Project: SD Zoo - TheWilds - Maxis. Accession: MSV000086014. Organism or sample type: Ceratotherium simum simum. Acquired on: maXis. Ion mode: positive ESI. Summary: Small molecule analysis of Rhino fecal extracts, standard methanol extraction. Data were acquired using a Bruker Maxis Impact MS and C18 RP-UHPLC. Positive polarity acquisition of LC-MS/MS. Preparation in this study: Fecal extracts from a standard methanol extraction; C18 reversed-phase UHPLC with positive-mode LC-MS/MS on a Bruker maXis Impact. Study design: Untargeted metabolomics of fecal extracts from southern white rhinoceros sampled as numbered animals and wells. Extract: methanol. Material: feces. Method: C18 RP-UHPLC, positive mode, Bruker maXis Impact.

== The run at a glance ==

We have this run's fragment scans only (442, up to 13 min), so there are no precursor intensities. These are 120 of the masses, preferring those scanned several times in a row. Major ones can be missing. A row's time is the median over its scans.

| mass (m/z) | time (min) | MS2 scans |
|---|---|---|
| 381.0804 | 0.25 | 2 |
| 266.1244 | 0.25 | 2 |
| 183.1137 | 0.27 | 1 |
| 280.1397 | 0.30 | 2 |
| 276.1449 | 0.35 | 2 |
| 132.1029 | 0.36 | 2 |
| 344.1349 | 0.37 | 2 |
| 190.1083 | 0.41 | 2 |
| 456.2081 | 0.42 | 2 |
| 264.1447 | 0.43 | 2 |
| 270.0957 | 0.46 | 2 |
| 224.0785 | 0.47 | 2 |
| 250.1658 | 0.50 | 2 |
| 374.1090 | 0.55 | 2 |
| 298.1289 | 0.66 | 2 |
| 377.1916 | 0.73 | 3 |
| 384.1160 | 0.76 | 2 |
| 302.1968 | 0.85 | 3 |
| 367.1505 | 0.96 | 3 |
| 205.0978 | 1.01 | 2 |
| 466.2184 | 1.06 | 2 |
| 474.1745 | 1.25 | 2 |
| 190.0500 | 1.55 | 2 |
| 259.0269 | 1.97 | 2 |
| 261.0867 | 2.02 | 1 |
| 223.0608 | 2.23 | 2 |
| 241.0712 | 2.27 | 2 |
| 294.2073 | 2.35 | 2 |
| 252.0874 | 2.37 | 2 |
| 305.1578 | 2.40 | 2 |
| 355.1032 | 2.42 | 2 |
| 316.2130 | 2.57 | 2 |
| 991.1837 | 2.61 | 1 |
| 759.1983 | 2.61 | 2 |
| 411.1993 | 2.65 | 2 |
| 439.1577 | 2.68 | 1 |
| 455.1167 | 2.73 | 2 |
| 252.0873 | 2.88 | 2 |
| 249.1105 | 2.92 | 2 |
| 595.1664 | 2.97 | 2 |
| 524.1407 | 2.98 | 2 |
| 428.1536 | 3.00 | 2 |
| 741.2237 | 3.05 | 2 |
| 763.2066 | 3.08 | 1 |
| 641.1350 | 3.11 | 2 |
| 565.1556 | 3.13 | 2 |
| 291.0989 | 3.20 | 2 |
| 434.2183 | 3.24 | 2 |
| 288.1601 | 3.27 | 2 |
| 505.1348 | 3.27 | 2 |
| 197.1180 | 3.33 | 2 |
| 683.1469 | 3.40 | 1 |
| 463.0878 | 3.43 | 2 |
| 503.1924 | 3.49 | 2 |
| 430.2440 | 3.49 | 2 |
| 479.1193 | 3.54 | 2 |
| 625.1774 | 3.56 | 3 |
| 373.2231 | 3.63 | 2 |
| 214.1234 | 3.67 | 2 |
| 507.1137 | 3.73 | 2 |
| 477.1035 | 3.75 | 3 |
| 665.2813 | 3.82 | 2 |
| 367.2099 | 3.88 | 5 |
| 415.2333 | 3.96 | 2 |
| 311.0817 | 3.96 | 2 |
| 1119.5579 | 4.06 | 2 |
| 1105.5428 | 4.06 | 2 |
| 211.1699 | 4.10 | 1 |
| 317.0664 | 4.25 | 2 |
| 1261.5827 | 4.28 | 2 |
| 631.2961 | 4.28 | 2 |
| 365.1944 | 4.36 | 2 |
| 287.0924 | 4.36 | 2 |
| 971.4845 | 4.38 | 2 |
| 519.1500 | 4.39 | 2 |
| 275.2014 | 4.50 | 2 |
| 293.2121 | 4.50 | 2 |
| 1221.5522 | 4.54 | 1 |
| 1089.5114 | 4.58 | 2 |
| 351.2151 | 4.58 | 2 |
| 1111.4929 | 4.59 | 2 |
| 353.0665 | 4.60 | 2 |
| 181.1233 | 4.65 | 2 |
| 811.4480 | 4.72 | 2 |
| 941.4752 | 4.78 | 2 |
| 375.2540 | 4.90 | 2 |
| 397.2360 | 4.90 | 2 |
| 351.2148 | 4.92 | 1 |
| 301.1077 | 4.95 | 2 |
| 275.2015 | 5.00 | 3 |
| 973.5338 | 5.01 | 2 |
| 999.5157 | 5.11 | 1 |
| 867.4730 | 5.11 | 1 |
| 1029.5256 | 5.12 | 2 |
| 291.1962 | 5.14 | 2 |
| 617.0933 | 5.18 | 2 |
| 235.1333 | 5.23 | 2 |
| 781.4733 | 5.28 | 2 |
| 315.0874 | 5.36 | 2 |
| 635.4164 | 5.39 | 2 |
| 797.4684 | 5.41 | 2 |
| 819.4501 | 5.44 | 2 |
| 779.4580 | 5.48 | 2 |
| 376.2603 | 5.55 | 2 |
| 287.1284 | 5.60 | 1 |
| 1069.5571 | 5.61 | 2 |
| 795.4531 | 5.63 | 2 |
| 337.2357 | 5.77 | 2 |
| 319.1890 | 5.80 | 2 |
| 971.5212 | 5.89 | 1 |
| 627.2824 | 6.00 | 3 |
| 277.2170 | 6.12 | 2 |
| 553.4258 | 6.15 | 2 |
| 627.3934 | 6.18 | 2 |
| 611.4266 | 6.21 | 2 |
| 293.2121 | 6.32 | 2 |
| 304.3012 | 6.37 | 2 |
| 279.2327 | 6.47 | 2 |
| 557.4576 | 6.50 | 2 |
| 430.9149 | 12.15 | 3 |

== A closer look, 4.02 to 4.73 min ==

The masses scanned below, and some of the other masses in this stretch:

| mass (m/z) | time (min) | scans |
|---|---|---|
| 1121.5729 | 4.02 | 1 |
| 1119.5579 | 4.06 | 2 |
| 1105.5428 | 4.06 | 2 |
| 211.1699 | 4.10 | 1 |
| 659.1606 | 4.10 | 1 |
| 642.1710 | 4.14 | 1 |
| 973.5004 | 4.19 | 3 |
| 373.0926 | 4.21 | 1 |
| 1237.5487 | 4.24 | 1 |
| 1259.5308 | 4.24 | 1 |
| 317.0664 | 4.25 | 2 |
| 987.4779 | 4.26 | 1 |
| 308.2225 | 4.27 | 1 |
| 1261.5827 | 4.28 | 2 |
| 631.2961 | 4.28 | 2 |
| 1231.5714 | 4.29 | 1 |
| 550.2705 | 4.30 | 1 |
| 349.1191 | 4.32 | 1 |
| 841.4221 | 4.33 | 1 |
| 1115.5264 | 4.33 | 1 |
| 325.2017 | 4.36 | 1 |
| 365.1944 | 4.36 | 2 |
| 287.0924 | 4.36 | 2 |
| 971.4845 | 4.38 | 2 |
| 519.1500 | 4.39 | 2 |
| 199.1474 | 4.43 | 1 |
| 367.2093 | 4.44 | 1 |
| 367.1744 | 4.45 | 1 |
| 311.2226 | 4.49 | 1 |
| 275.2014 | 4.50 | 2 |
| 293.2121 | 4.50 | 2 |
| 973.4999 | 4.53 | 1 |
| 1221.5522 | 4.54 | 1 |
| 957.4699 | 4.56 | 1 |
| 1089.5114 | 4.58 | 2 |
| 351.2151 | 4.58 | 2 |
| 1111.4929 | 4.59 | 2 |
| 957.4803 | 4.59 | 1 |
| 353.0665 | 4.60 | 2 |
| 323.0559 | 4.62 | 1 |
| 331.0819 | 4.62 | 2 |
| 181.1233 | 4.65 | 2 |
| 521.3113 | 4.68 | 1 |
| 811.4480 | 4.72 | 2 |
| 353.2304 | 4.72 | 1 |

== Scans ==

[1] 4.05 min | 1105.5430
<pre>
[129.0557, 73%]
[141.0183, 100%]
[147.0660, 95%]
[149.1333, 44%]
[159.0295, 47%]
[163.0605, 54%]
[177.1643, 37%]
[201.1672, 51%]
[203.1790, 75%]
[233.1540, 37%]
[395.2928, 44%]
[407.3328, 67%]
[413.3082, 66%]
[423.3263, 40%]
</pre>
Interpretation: Composition C53H85O24+; not identified further. (p = 0.94).
Annotated peaks: m/z 423.3263 C29H43O2+; m/z 413.3082 C27H41O3+; m/z 407.3328 C29H43O+; m/z 233.1540 C15H21O2+; m/z 177.1643 C13H21+; m/z 163.0605 C6H11O5+; m/z 159.0295 C6H7O5+; m/z 149.1333 C11H17+; m/z 147.0660 C6H11O4+; m/z 141.0183 C6H5O4+; m/z 129.0557 C6H9O3+

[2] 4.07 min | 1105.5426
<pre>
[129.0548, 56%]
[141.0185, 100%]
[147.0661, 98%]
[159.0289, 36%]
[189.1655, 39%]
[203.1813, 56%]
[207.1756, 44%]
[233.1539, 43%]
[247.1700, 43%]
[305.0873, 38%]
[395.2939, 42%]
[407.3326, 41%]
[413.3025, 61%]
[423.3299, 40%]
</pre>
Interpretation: Composition C53H85O24+; not identified further. (p = 0.94).
Annotated peaks: m/z 423.3299 C29H43O2+; m/z 407.3326 C29H43O+; m/z 305.0873 C12H17O9+; m/z 247.1700 C16H23O2+; m/z 233.1539 C15H21O2+; m/z 207.1756 C14H23O+; m/z 203.1813 C15H23+; m/z 189.1655 C14H21+; m/z 159.0289 C6H7O5+; m/z 147.0661 C6H11O4+; m/z 141.0185 C6H5O4+; m/z 129.0548 C6H9O3+

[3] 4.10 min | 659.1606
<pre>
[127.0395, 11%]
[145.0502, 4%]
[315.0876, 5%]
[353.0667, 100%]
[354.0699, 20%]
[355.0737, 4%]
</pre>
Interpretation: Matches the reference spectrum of Rutarensin. Formula C31H30O16, ion [M+H]+, structure COc1cc2cc(Oc3ccc4ccc(=O)oc4c3)c(=O)oc2cc1OC1OC(COC(=O)CC(C)(O)CC(=O)O)C(O)C(O)C1O. Regioisomers cannot be ruled out by MS2.
Annotated peaks: m/z 353.0667 C19H13O7+; m/z 145.0502 C6H9O4+; m/z 127.0395 C6H7O3+

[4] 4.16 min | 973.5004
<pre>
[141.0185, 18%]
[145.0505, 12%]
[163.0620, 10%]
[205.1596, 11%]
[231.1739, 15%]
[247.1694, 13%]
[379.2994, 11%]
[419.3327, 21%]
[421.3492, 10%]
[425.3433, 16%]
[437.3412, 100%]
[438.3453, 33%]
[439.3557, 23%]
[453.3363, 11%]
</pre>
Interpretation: Composition C48H77O20+; not identified further. (p = 0.99).
Annotated peaks: m/z 453.3363 C30H45O3+; m/z 437.3412 C30H45O2+; m/z 425.3433 C29H45O2+; m/z 421.3492 C30H45O+; m/z 419.3327 C30H43O+; m/z 379.2994 C27H39O+; m/z 247.1694 C16H23O2+; m/z 205.1596 C14H21O+; m/z 163.0620 C6H11O5+; m/z 145.0505 C6H9O4+; m/z 141.0185 C6H5O4+

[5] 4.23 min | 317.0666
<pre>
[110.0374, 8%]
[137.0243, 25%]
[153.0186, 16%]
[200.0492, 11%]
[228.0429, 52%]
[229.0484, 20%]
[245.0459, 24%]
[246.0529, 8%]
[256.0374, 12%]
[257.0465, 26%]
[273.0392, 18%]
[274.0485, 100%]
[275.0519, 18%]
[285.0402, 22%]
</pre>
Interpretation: Composition C16H13O7+; not identified further. (p = 1.00). Class: Flavonoids.
Annotated peaks: m/z 285.0402 C15H9O6+ (CH4O lost); m/z 274.0485 C14H10O6+•; m/z 273.0392 C14H9O6+ (C2H4O lost); m/z 257.0465 C14H9O5+ (C2H4O2 lost); m/z 256.0374 C14H8O5+•; m/z 245.0459 C13H9O5+ (C3H4O2 lost); m/z 228.0429 C13H8O4+•; m/z 153.0186 C7H5O4+ (C9H8O3 lost); m/z 137.0243 C7H5O3+ (C9H8O4 lost)

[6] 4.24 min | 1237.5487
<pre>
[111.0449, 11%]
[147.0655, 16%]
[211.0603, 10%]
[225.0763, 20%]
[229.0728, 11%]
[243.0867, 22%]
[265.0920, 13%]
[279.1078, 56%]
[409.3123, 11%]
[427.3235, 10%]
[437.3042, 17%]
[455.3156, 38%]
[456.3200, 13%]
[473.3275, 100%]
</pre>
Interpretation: Composition C57H89O29+; not identified further. (p = 0.91).
Annotated peaks: m/z 473.3275 C29H45O5+; m/z 455.3156 C29H43O4+; m/z 427.3235 C28H43O3+; m/z 409.3123 C28H41O2+; m/z 279.1078 C11H19O8+; m/z 265.0920 C10H17O8+; m/z 243.0867 C11H15O6+; m/z 229.0728 C10H13O6+; m/z 225.0763 C11H13O5+; m/z 211.0603 C10H11O5+; m/z 147.0655 C6H11O4+; m/z 111.0449 C6H7O2+

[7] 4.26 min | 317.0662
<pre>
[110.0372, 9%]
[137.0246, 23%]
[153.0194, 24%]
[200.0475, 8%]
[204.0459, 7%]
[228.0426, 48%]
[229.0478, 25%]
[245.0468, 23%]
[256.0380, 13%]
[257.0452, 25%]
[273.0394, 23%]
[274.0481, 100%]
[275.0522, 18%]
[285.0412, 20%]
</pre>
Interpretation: Tentative: Isorhamnetin (C16H12O7, [M+H]+), COc1cc(-c2oc3cc(O)cc(O)c3c(=O)c2O)ccc1O, or a close isomer. (Phenylpropanoids and polyketides / Flavonoids).
Annotated peaks: m/z 285.0412 C15H9O6+ (CH4O lost); m/z 274.0481 C14H10O6+•; m/z 273.0394 C14H9O6+ (C2H4O lost); m/z 257.0452 C14H9O5+ (C2H4O2 lost); m/z 256.0380 C14H8O5+•; m/z 245.0468 C13H9O5+ (C3H4O2 lost); m/z 228.0426 C13H8O4+•; m/z 153.0194 C7H5O4+ (C9H8O3 lost); m/z 137.0246 C7H5O3+ (C9H8O4 lost)

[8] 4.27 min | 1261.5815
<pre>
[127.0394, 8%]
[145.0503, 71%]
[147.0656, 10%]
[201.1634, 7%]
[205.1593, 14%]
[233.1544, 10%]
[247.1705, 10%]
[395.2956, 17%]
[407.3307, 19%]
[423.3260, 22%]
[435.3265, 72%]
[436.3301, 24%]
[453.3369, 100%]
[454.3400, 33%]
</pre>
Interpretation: Tentatively Ladyginoside D, CC1(C)CCC2(C(=O)OC3OC(COC4OC(CO)C(OC5OC(CO)C(O)C(O)C5O)C(O)C4O)C(O)C(O)C3O)CCC3(C)C(=CCC4C5(C)CCC(OC6OC(C(=O)O)C(OC7OC(CO)C(O)C(O)C7O)C(O)C6O)C(C)(CO)C5CCC43C)C2C1 or a related isomer (C60H96O30, [M+H-2H2O]+). (p = 0.50).
Annotated peaks: m/z 453.3369 C30H45O3+; m/z 435.3265 C30H43O2+; m/z 423.3260 C29H43O2+; m/z 407.3307 C29H43O+; m/z 395.2956 C27H39O2+; m/z 247.1705 C16H23O2+; m/z 233.1544 C15H21O2+; m/z 205.1593 C14H21O+; m/z 147.0656 C6H11O4+; m/z 145.0503 C6H9O4+; m/z 127.0394 C6H7O3+

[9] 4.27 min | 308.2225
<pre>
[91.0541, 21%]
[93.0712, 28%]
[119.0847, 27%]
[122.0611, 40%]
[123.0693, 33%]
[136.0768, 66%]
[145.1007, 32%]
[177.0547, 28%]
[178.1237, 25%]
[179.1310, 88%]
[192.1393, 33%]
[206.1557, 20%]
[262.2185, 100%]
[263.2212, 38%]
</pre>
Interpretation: Composition C18H30NO3+; not identified further. (p = 0.98).
Annotated peaks: m/z 262.2185 C17H28NO+ (CH2O2 lost); m/z 206.1557 C13H20NO+ (C5H10O2 lost); m/z 192.1393 C12H18NO+ (C6H12O2 lost); m/z 179.1310 C11H17NO+•; m/z 178.1237 C11H16NO+ (C7H14O2 lost); m/z 136.0768 C8H10NO+ (C10H20O2 lost); m/z 123.0693 C7H9NO+•; m/z 122.0611 C7H8NO+ (C11H22O2 lost); m/z 93.0712 C7H9+; m/z 91.0541 C7H7+

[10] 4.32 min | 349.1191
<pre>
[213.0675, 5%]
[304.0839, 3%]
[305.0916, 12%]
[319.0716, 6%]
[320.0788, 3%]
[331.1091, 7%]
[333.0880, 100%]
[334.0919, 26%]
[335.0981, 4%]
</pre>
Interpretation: Ion C20H17N2O4+, likely [M+H]+ of C20H16N2O4; structure open. (p = 0.97).
Annotated peaks: m/z 333.0880 C19H13N2O4+ (CH4 lost); m/z 331.1091 C20H15N2O3+ (H2O lost); m/z 319.0716 C18H11N2O4+ (C2H6 lost); m/z 213.0675 C12H9N2O2+ (C8H8O2 lost)

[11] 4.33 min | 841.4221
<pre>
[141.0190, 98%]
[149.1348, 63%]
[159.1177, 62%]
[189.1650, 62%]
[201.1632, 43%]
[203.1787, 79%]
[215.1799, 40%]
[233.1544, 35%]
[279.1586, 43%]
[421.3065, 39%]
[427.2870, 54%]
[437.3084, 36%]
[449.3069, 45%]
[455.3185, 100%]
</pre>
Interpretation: Ion C42H65O17+, likely [M+H]+ of C42H64O17; structure open. A better scan would help confirm this. (p = 0.87).
Annotated peaks: m/z 455.3185 C29H43O4+; m/z 449.3069 C30H41O3+; m/z 437.3084 C29H41O3+; m/z 427.2870 C27H39O4+; m/z 233.1544 C15H21O2+; m/z 215.1799 C16H23+; m/z 189.1650 C14H21+; m/z 159.1177 C12H15+; m/z 141.0190 C6H5O4+

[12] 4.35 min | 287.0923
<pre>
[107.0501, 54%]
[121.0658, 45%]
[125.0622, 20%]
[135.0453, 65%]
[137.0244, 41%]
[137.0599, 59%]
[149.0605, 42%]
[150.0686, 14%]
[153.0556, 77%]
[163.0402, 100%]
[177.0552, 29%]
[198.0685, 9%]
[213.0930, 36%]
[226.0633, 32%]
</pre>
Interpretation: Tentatively Vestitone, COc1ccc(C2COc3cc(O)ccc3C2=O)c(O)c1 or a related isomer (C16H14O5, [M+H]+). (p = 0.51).
Annotated peaks: m/z 226.0633 C14H10O3+•; m/z 213.0930 C14H13O2+ (C2H2O3 lost); m/z 177.0552 C10H9O3+ (C6H6O2 lost); m/z 163.0402 C9H7O3+ (C7H8O2 lost); m/z 153.0556 C8H9O3+ (C8H6O2 lost); m/z 150.0686 C9H10O2+•; m/z 149.0605 C9H9O2+ (C7H6O3 lost); m/z 137.0599 C8H9O2+ (C8H6O3 lost); m/z 137.0244 C7H5O3+ (C9H10O2 lost); m/z 135.0453 C8H7O2+ (C8H8O3 lost); m/z 121.0658 C8H9O+ (C8H6O4 lost); m/z 107.0501 C7H7O+ (C9H8O4 lost)
Chance of each structure for C16H14O5 [M+H]+: Vestitone, COc1ccc(C2COc3cc(O)ccc3C2=O)c(O)c1: 41%; 6alpha-Hydroxymedicarpin, COc1ccc2c(c1)OC1c3ccc(O)cc3OCC21O: 6%; other: 53%

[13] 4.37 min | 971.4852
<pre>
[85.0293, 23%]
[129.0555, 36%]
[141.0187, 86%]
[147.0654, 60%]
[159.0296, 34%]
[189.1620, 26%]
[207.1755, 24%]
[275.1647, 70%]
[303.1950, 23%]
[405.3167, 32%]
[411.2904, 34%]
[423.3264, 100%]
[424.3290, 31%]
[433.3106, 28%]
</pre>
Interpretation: Composition C48H75O20+; not identified further. (p = 0.92).
Annotated peaks: m/z 433.3106 C30H41O2+; m/z 423.3264 C29H43O2+; m/z 411.2904 C27H39O3+; m/z 405.3167 C29H41O+; m/z 275.1647 C17H23O3+; m/z 207.1755 C14H23O+; m/z 159.0296 C6H7O5+; m/z 147.0654 C6H11O4+; m/z 141.0187 C6H5O4+; m/z 129.0555 C6H9O3+; m/z 85.0293 C4H5O2+

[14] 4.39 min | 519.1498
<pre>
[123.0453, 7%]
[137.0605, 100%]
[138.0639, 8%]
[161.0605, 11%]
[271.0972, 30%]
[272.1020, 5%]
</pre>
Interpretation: [M+H]+ of C25H26O12; probably 6'-Malonyl-3-Glu Medicarpin (NMR), COc1ccc2c(c1)OC1c3ccc(OC4OC(COC(=O)CC(=O)O)C(O)C(O)C4O)cc3OCC21 or a near isomer. (p = 0.90). Class: Isoflavonoids.
Annotated peaks: m/z 271.0972 C16H15O4+; m/z 161.0605 C10H9O2+; m/z 137.0605 C8H9O2+; m/z 123.0453 C7H7O2+

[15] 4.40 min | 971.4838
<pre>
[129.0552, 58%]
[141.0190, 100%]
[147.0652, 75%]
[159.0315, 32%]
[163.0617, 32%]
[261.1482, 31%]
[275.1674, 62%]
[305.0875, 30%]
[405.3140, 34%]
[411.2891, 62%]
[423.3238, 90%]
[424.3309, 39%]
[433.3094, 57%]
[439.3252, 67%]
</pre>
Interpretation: Composition C48H75O20+; not identified further. A better scan would help confirm this. (p = 0.90).
Annotated peaks: m/z 439.3252 C29H43O3+; m/z 411.2891 C27H39O3+; m/z 305.0875 C12H17O9+; m/z 275.1674 C17H23O3+; m/z 163.0617 C6H11O5+; m/z 147.0652 C6H11O4+; m/z 141.0190 C6H5O4+; m/z 129.0552 C6H9O3+

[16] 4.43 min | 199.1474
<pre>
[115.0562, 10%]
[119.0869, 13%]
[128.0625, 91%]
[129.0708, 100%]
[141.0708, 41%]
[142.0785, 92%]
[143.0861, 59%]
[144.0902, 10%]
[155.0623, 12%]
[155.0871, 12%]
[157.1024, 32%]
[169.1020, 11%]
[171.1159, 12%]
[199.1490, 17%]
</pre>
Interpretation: Composition C15H19+; not identified further. (p = 1.00).
Annotated peaks: m/z 199.1490 C15H19+ (precursor); m/z 169.1020 C13H13+ (C2H6 lost); m/z 157.1024 C12H13+ (C3H6 lost); m/z 155.0871 C12H11+ (C3H8 lost); m/z 143.0861 C11H11+ (C4H8 lost); m/z 142.0785 C11H10+•; m/z 141.0708 C11H9+ (C4H10 lost); m/z 129.0708 C10H9+ (C5H10 lost); m/z 128.0625 C10H8+•; m/z 119.0869 C9H11+ (C6H8 lost)

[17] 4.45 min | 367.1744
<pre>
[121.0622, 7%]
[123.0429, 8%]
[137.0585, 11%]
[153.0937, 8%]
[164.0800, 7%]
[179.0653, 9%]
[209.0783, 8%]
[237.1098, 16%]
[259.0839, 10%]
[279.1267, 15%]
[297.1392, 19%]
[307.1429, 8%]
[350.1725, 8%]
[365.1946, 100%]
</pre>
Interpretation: Ion formula probably C17H28NaO7+. This spectrum alone may not be enough to confirm it. Some main peaks are unassigned, so the spectrum may be mixed.

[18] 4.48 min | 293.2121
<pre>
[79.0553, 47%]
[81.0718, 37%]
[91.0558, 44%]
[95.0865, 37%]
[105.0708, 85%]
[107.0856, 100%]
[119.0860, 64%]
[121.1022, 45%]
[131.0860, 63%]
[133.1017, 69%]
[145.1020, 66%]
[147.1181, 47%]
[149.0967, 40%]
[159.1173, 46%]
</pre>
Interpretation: Composition C18H29O3+; not identified further. (p = 1.00).
Annotated peaks: m/z 159.1173 C12H15+ (C6H14O3 lost); m/z 149.0967 C10H13O+ (C8H16O2 lost); m/z 147.1181 C11H15+ (C7H14O3 lost); m/z 145.1020 C11H13+ (C7H16O3 lost); m/z 133.1017 C10H13+ (C8H16O3 lost); m/z 131.0860 C10H11+ (C8H18O3 lost); m/z 121.1022 C9H13+ (C9H16O3 lost); m/z 119.0860 C9H11+ (C9H18O3 lost); m/z 107.0856 C8H11+ (C10H18O3 lost); m/z 105.0708 C8H9+ (C10H20O3 lost); m/z 95.0865 C7H11+ (C11H18O3 lost); m/z 79.0553 C6H7+

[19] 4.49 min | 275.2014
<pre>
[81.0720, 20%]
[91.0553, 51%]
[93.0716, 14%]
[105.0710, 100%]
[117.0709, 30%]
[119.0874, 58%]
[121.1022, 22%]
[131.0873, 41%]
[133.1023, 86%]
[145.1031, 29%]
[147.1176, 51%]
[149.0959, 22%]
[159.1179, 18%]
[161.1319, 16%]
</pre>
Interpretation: Composition C18H27O2+; not identified further. (p = 1.00). Class: Fatty Acyls.
Annotated peaks: m/z 159.1179 C12H15+ (C6H12O2 lost); m/z 147.1176 C11H15+ (C7H12O2 lost); m/z 133.1023 C10H13+ (C8H14O2 lost); m/z 121.1022 C9H13+ (C9H14O2 lost); m/z 117.0709 C9H9+ (C9H18O2 lost); m/z 105.0710 C8H9+ (C10H18O2 lost); m/z 91.0553 C7H7+ (C11H20O2 lost)

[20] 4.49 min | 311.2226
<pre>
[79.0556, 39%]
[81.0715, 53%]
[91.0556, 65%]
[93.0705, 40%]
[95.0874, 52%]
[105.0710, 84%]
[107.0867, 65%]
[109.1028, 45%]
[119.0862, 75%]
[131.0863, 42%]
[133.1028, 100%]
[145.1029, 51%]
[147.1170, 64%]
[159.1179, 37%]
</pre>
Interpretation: Ion C18H31O4+, likely [M+H]+ of C18H30O4; structure open. (p = 0.73).
Annotated peaks: m/z 159.1179 C12H15+; m/z 147.1170 C11H15+ (C7H16O4 lost); m/z 145.1029 C11H13+; m/z 133.1028 C10H13+ (C8H18O4 lost); m/z 131.0863 C10H11+; m/z 119.0862 C9H11+ (C9H20O4 lost); m/z 109.1028 C8H13+; m/z 107.0867 C8H11+; m/z 105.0710 C8H9+; m/z 93.0705 C7H9+; m/z 91.0556 C7H7+; m/z 79.0556 C6H7+

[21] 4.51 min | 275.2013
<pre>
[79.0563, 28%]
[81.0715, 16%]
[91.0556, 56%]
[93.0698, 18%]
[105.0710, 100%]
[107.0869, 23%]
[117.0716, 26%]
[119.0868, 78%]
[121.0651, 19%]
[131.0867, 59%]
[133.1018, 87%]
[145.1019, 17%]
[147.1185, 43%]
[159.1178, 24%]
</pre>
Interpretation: Appears at about the same time as scan 20, and the two masses fit one molecule, C18H30O4, as [M+H]+ there and [M+H-2H2O]+ here. That would make the ion C18H27O2+.
Annotated peaks: m/z 159.1178 C12H15+ (C6H12O2 lost); m/z 147.1185 C11H15+ (C7H12O2 lost); m/z 145.1019 C11H13+ (C7H14O2 lost); m/z 133.1018 C10H13+ (C8H14O2 lost); m/z 131.0867 C10H11+ (C8H16O2 lost); m/z 121.0651 C8H9O+ (C10H18O lost); m/z 119.0868 C9H11+ (C9H16O2 lost); m/z 107.0869 C8H11+ (C10H16O2 lost); m/z 105.0710 C8H9+ (C10H18O2 lost); m/z 93.0698 C7H9+ (C11H18O2 lost); m/z 91.0556 C7H7+ (C11H20O2 lost)

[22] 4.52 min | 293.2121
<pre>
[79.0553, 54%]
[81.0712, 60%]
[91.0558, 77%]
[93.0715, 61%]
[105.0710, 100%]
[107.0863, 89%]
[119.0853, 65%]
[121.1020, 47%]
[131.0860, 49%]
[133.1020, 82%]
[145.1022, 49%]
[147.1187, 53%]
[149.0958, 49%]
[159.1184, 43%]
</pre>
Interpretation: Appears at about the same time as scan 20, and together they fit one molecule, C18H30O4, as [M+H]+ there and [M+H-H2O]+ here. The ion is then C18H29O3+.
Annotated peaks: m/z 159.1184 C12H15+ (C6H14O3 lost); m/z 145.1022 C11H13+ (C7H16O3 lost); m/z 133.1020 C10H13+ (C8H16O3 lost); m/z 131.0860 C10H11+ (C8H18O3 lost); m/z 121.1020 C9H13+ (C9H16O3 lost); m/z 119.0853 C9H11+ (C9H18O3 lost); m/z 107.0863 C8H11+ (C10H18O3 lost); m/z 105.0710 C8H9+ (C10H20O3 lost); m/z 81.0712 C6H9+; m/z 79.0553 C6H7+

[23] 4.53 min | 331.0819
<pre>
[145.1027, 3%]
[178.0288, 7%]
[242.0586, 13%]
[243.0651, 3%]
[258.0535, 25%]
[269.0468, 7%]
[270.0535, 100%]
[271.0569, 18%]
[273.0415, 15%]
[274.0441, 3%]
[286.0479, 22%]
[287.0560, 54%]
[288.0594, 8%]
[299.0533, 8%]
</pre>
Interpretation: Composition C17H15O7+; not identified further. (p = 1.00). Class: Anthracenes.
Annotated peaks: m/z 287.0560 C15H11O6+ (C2H4O lost); m/z 286.0479 C15H10O6+•; m/z 273.0415 C14H9O6+ (C3H6O lost); m/z 270.0535 C15H10O5+•; m/z 269.0468 C15H9O5+ (C2H6O2 lost); m/z 258.0535 C14H10O5+•; m/z 242.0586 C14H10O4+•

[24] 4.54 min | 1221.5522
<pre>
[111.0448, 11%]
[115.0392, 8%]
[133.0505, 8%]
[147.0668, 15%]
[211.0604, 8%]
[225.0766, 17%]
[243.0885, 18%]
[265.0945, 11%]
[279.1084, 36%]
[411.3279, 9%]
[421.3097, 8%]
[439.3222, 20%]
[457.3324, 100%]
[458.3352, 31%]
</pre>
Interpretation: Tentatively CC1OC(OC2C(OC(=O)C34CCC(C)(C)CC3C3=CCC5C6(C)CC(O)C(OC7OC(C(=O)O)C(O)C(O)C7O)C(C)(C(=O)O)C6CCC5(C)C3(C)CC4)OCC(O)C2O)C(O)C(OC2OCC(O)(CO)C2O)C1OC1OCC(O)C(O)C1O or a related isomer (C57H88O28, [M+H]+). (p = 0.52). Class: Prenol lipids.
Annotated peaks: m/z 457.3324 C29H45O4+; m/z 439.3222 C29H43O3+; m/z 411.3279 C28H43O2+; m/z 279.1084 C11H19O8+; m/z 265.0945 C10H17O8+; m/z 243.0885 C11H15O6+; m/z 225.0766 C11H13O5+; m/z 211.0604 C10H11O5+; m/z 147.0668 C6H11O4+; m/z 133.0505 C5H9O4+; m/z 115.0392 C5H7O3+; m/z 111.0448 C6H7O2+

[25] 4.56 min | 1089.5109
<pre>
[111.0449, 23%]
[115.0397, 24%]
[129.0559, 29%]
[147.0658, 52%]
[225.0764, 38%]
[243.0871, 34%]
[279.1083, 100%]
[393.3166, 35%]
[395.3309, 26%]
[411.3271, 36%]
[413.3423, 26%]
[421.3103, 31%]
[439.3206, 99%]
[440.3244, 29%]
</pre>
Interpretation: Tentatively 3-GluA-28-Xyl(1-4)Rha(1-2)Ara Medicagenic acid (NMR), CC1OC(OC2C(OC(=O)C34CCC(C)(C)CC3C3=CCC5C6(C)CC(O)C(OC7OC(C(=O)O)C(O)C(O)C7O)C(C)(C(=O)O)C6CCC5(C)C3(C)CC4)OCC(O)C2O)C(O)C(O)C1OC1OCC(O)C(O)C1O or a related isomer (C52H80O24, [M+H]+). (p = 0.63). Class: Prenol lipids.
Annotated peaks: m/z 439.3206 C29H43O3+; m/z 421.3103 C29H41O2+; m/z 413.3423 C28H45O2+; m/z 411.3271 C28H43O2+; m/z 395.3309 C28H43O+; m/z 393.3166 C28H41O+; m/z 279.1083 C11H19O8+; m/z 243.0871 C11H15O6+; m/z 225.0764 C11H13O5+; m/z 147.0658 C6H11O4+; m/z 129.0559 C6H9O3+; m/z 115.0397 C5H7O3+; m/z 111.0449 C6H7O2+

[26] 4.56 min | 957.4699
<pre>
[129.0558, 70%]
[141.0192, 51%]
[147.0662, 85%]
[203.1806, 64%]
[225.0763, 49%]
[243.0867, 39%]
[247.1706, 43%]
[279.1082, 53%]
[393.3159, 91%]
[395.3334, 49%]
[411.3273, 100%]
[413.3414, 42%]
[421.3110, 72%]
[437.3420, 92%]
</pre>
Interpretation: Ion formula probably C47H73O20+. (p = 0.76).
Annotated peaks: m/z 437.3420 C30H45O2+; m/z 421.3110 C29H41O2+; m/z 413.3414 C28H45O2+; m/z 411.3273 C28H43O2+; m/z 395.3334 C28H43O+; m/z 393.3159 C28H41O+; m/z 279.1082 C11H19O8+; m/z 247.1706 C16H23O2+; m/z 243.0867 C11H15O6+; m/z 225.0763 C11H13O5+; m/z 203.1806 C15H23+; m/z 147.0662 C6H11O4+; m/z 141.0192 C6H5O4+; m/z 129.0558 C6H9O3+

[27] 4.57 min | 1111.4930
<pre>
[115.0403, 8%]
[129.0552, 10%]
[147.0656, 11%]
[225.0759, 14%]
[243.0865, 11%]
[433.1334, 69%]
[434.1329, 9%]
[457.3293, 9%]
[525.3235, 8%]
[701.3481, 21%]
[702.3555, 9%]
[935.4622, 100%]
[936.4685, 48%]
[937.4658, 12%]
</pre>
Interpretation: Elutes with scan 25, and together they fit one molecule, C52H80O24, as [M+H]+ there and [M+Na]+ here. 3-GluA-28-Xyl(1-4)Rha(1-2)Ara Medicagenic acid (NMR), CC1OC(OC2C(OC(=O)C34CCC(C)(C)CC3C3=CCC5C6(C)CC(O)C(OC7OC(C(=O)O)C(O)C(O)C7O)C(C)(C(=O)O)C6CCC5(C)C3(C)CC4)OCC(O)C2O)C(O)C(O)C1OC1OCC(O)C(O)C1O or a close isomer (C52H80O24, [M+Na]+). (p = 0.90). Class: Prenol lipids.
Annotated peaks: m/z 935.4622 C46H72NaO18+ (C6H8O6 lost); m/z 701.3481 C27H57O20+; m/z 457.3293 C27H46NaO4+; m/z 433.1334 C16H26NaO12+; m/z 147.0656 C6H11O4+; m/z 129.0552 C6H9O3+; m/z 115.0403 C5H7O3+
Chance of each structure for C52H80O24 [M+Na]+: 3-GluA-28-Xyl(1-4)Rha(1-2)Ara Medicagenic acid (NMR), CC1OC(OC2C(OC(=O)C34CCC(C)(C)CC3C3=CCC5C6(C)CC(O)C(OC7OC(C(=O)O)C(O)C(O)C7O)C(C)(C(=O)O)C6CCC5(C)C3(C)CC4)OCC(O)C2O)C(O)C(O)C1OC1OCC(O)C(O)C1O: 41%; other: 59%

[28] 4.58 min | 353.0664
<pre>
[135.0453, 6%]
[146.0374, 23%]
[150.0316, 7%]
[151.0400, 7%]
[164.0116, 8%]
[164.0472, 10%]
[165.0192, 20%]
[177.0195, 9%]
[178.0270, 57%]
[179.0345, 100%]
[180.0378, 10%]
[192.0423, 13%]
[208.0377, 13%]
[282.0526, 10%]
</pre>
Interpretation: Tentative: Daphnoretin (C19H12O7, [M+H]+), COc1cc2cc(Oc3ccc4ccc(=O)oc4c3)c(=O)oc2cc1O, or a close isomer.
Annotated peaks: m/z 282.0526 C16H10O5+•; m/z 208.0377 C10H8O5+•; m/z 192.0423 C10H8O4+•; m/z 179.0345 C9H7O4+ (C10H6O3 lost); m/z 178.0270 C9H6O4+•; m/z 177.0195 C9H5O4+ (C10H8O3 lost); m/z 165.0192 C8H5O4+ (C11H8O3 lost); m/z 151.0400 C8H7O3+; m/z 146.0374 C9H6O2+•; m/z 135.0453 C8H7O2+

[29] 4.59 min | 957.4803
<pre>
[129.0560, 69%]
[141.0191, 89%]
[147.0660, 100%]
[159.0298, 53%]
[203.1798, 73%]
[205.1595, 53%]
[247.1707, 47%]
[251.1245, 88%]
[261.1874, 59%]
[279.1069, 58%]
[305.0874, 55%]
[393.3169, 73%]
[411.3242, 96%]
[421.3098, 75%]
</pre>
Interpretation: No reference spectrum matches. No formula scored well. By mass alone: 129.0560 C6H9O3+.

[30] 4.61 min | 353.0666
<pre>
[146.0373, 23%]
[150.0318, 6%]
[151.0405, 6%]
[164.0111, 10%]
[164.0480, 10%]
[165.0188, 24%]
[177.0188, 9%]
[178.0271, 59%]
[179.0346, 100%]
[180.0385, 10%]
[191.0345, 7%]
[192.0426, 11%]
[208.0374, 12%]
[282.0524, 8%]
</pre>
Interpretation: Level 3: C19H12O7 | [M+H]+ | Daphnoretin or isomer | COc1cc2cc(Oc3ccc4ccc(=O)oc4c3)c(=O)oc2cc1O. Belongs to Coumarins and derivatives.
Annotated peaks: m/z 208.0374 C10H8O5+•; m/z 192.0426 C10H8O4+•; m/z 191.0345 C10H7O4+ (C9H6O3 lost); m/z 179.0346 C9H7O4+ (C10H6O3 lost); m/z 178.0271 C9H6O4+•; m/z 177.0188 C9H5O4+ (C10H8O3 lost); m/z 165.0188 C8H5O4+ (C11H8O3 lost); m/z 151.0405 C8H7O3+; m/z 146.0373 C9H6O2+•

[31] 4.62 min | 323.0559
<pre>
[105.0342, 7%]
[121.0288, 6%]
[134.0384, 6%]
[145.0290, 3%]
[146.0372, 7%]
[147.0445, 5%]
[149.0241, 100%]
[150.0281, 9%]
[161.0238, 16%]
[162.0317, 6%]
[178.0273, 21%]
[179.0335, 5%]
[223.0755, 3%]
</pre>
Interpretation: Ion C18H11O6+, likely [M+H]+ of C18H10O6; structure open. (p = 0.99).
Annotated peaks: m/z 178.0273 C9H6O4+•; m/z 161.0238 C9H5O3+ (C9H6O3 lost); m/z 149.0241 C8H5O3+ (C10H6O3 lost); m/z 121.0288 C7H5O2+; m/z 105.0342 C7H5O+
Chance of each structure for C18H10O6 [M+H]+: Edgeworin, O=c1ccc2ccc(Oc3cc4ccc(O)cc4oc3=O)cc2o1: 15%; 7-hydroxy-6-(2-oxochromen-7-yl)oxychromen-2-one, O=c1ccc2ccc(Oc3cc4ccc(=O)oc4cc3O)cc2o1: 7%; 4-hydroxy-3-(2-oxochromen-3-yl)oxychromen-2-one, O=c1oc2ccccc2cc1Oc1c(O)c2ccccc2oc1=O: 5%; 8-hydroxy-7-(2-oxochromen-7-yl)oxychromen-2-one, O=c1ccc2ccc(Oc3ccc4ccc(=O)oc4c3O)cc2o1: 4%; O=c1ccc2ccc(Oc3c(O)ccc4ccc(=O)oc34)cc2o1 (in silico): 4%; other: 65%

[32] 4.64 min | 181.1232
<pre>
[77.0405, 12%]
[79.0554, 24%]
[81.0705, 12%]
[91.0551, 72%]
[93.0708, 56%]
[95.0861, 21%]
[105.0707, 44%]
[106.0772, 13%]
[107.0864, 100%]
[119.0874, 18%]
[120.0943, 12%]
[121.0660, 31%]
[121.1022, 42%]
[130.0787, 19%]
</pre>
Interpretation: Ion C11H17O2+, likely [M+H]+ of C11H16O2; structure open. (p = 0.93).
Annotated peaks: m/z 130.0787 C10H10+•; m/z 121.1022 C9H13+ (C2H4O2 lost); m/z 121.0660 C8H9O+ (C3H8O lost); m/z 120.0943 C9H12+•; m/z 107.0864 C8H11+ (C3H6O2 lost); m/z 105.0707 C8H9+ (C3H8O2 lost); m/z 95.0861 C7H11+ (C4H6O2 lost); m/z 93.0708 C7H9+ (C4H8O2 lost); m/z 91.0551 C7H7+ (C4H10O2 lost); m/z 81.0705 C6H9+ (C5H8O2 lost); m/z 79.0554 C6H7+ (C5H10O2 lost)
Chance of each structure for C11H16O2 [M+H]+: Dihydroactinidiolide, CC1(C)CCCC2(C)OC(=O)C=C12: 13%; other: 87%

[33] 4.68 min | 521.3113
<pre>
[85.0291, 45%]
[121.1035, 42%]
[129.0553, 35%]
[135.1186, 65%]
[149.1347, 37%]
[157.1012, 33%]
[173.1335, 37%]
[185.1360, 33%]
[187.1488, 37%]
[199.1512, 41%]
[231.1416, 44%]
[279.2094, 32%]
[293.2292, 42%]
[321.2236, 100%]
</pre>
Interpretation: Composition C29H45O8+; not identified further.

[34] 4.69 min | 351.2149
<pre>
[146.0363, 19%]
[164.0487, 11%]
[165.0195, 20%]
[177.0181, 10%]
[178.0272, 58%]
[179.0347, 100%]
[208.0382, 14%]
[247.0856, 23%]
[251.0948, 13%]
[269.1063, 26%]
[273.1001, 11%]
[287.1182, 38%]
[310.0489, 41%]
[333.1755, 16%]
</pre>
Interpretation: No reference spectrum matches. No formula scored well.

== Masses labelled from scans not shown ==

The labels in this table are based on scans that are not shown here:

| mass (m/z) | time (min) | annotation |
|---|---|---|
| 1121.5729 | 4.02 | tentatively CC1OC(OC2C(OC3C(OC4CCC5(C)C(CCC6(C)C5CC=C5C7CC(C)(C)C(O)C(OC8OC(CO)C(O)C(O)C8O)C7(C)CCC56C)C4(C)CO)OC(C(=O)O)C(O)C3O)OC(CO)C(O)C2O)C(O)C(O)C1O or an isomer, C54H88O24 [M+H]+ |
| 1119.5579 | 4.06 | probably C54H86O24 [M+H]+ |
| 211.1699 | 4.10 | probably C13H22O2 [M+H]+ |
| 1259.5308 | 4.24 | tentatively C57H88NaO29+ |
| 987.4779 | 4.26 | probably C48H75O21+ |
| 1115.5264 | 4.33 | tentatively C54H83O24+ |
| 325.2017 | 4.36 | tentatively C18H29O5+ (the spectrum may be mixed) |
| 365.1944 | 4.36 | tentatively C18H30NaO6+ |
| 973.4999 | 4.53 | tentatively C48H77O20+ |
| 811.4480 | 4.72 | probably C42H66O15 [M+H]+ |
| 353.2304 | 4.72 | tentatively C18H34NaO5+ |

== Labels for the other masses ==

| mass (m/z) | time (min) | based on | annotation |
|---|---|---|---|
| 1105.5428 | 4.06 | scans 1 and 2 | C53H85O24+ |
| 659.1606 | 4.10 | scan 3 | putatively Rutarensin or an isomer, C31H30O16 [M+H]+ |
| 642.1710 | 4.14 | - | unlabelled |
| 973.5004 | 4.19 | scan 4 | C48H77O20+ |
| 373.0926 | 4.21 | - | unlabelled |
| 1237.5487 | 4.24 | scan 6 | C57H89O29+ |
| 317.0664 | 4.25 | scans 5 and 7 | tentatively Isorhamnetin or an isomer, C16H12O7 [M+H]+ |
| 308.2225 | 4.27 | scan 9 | C18H30NO3+ |
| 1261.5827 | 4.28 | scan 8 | tentatively Ladyginoside D or an isomer, C60H96O30 [M+H-2H2O]+ |
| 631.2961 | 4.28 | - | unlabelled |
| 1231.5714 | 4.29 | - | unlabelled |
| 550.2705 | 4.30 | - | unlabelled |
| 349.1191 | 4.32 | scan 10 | probably C20H16N2O4 [M+H]+ |
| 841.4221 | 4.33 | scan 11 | probably C42H64O17 [M+H]+ |
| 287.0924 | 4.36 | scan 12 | tentatively Vestitone or an isomer, C16H14O5 [M+H]+ |
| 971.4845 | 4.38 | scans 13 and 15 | C48H75O20+ |
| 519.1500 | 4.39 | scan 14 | likely 6'-Malonyl-3-Glu Medicarpin (NMR) or an isomer, C25H26O12 [M+H]+ |
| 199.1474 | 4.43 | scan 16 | C15H19+ |
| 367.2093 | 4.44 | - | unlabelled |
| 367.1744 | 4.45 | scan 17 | tentatively C17H28NaO7+ (the spectrum may be mixed) |
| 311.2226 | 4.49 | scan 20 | probably C18H30O4 [M+H]+ |
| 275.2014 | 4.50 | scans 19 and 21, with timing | probably [M+H-2H2O]+ of the molecule that gives 311.2226 (C18H30O4) |
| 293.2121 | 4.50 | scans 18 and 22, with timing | probably [M+H-H2O]+ of the molecule that gives 311.2226 (C18H30O4) |
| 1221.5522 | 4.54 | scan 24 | tentatively CC1OC(OC2C(OC(=O)C34CCC(C)(C)CC3C3=CCC5C6(C)CC(O)C(OC7OC(C(=O)O)C(O)C(O)C7O)C(C)(C(=O)O)C6CCC5(C)C3(C)CC4)OCC(O)C2O)C(O)C(OC2OCC(O)(CO)C2O)C1OC1OCC(O)C(O)C1O or an isomer, C57H88O28 [M+H]+ |
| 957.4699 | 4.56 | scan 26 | tentatively C47H73O20+ |
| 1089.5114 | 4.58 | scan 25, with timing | probably [M+H]+ of the molecule that gives 1111.4929 (C52H80O24) |
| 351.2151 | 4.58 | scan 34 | unlabelled |
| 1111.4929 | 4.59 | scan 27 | 3-GluA-28-Xyl(1-4)Rha(1-2)Ara Medicagenic acid (NMR) or an isomer, C52H80O24 [M+Na]+ |
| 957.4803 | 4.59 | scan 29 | unlabelled |
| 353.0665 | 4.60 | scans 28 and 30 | tentatively Daphnoretin or an isomer, C19H12O7 [M+H]+ |
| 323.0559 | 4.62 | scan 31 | probably C18H10O6 [M+H]+ |
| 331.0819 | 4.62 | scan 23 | C17H15O7+ |
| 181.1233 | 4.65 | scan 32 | probably C11H16O2 [M+H]+ |
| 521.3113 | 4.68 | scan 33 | probably C29H45O8+ |

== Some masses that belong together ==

- At 4.49 min, 3 masses probably come from one molecule, C18H30O4: 311.2226 [M+H]+, 293.2121 [M+H-H2O]+ and 275.2014 [M+H-2H2O]+.
- At 4.59 min, 2 masses probably come from one molecule, 3-GluA-28-Xyl(1-4)Rha(1-2)Ara Medicagenic acid (NMR) or an isomer (C52H80O24): 1111.4929 [M+Na]+ and 1089.5114 [M+H]+.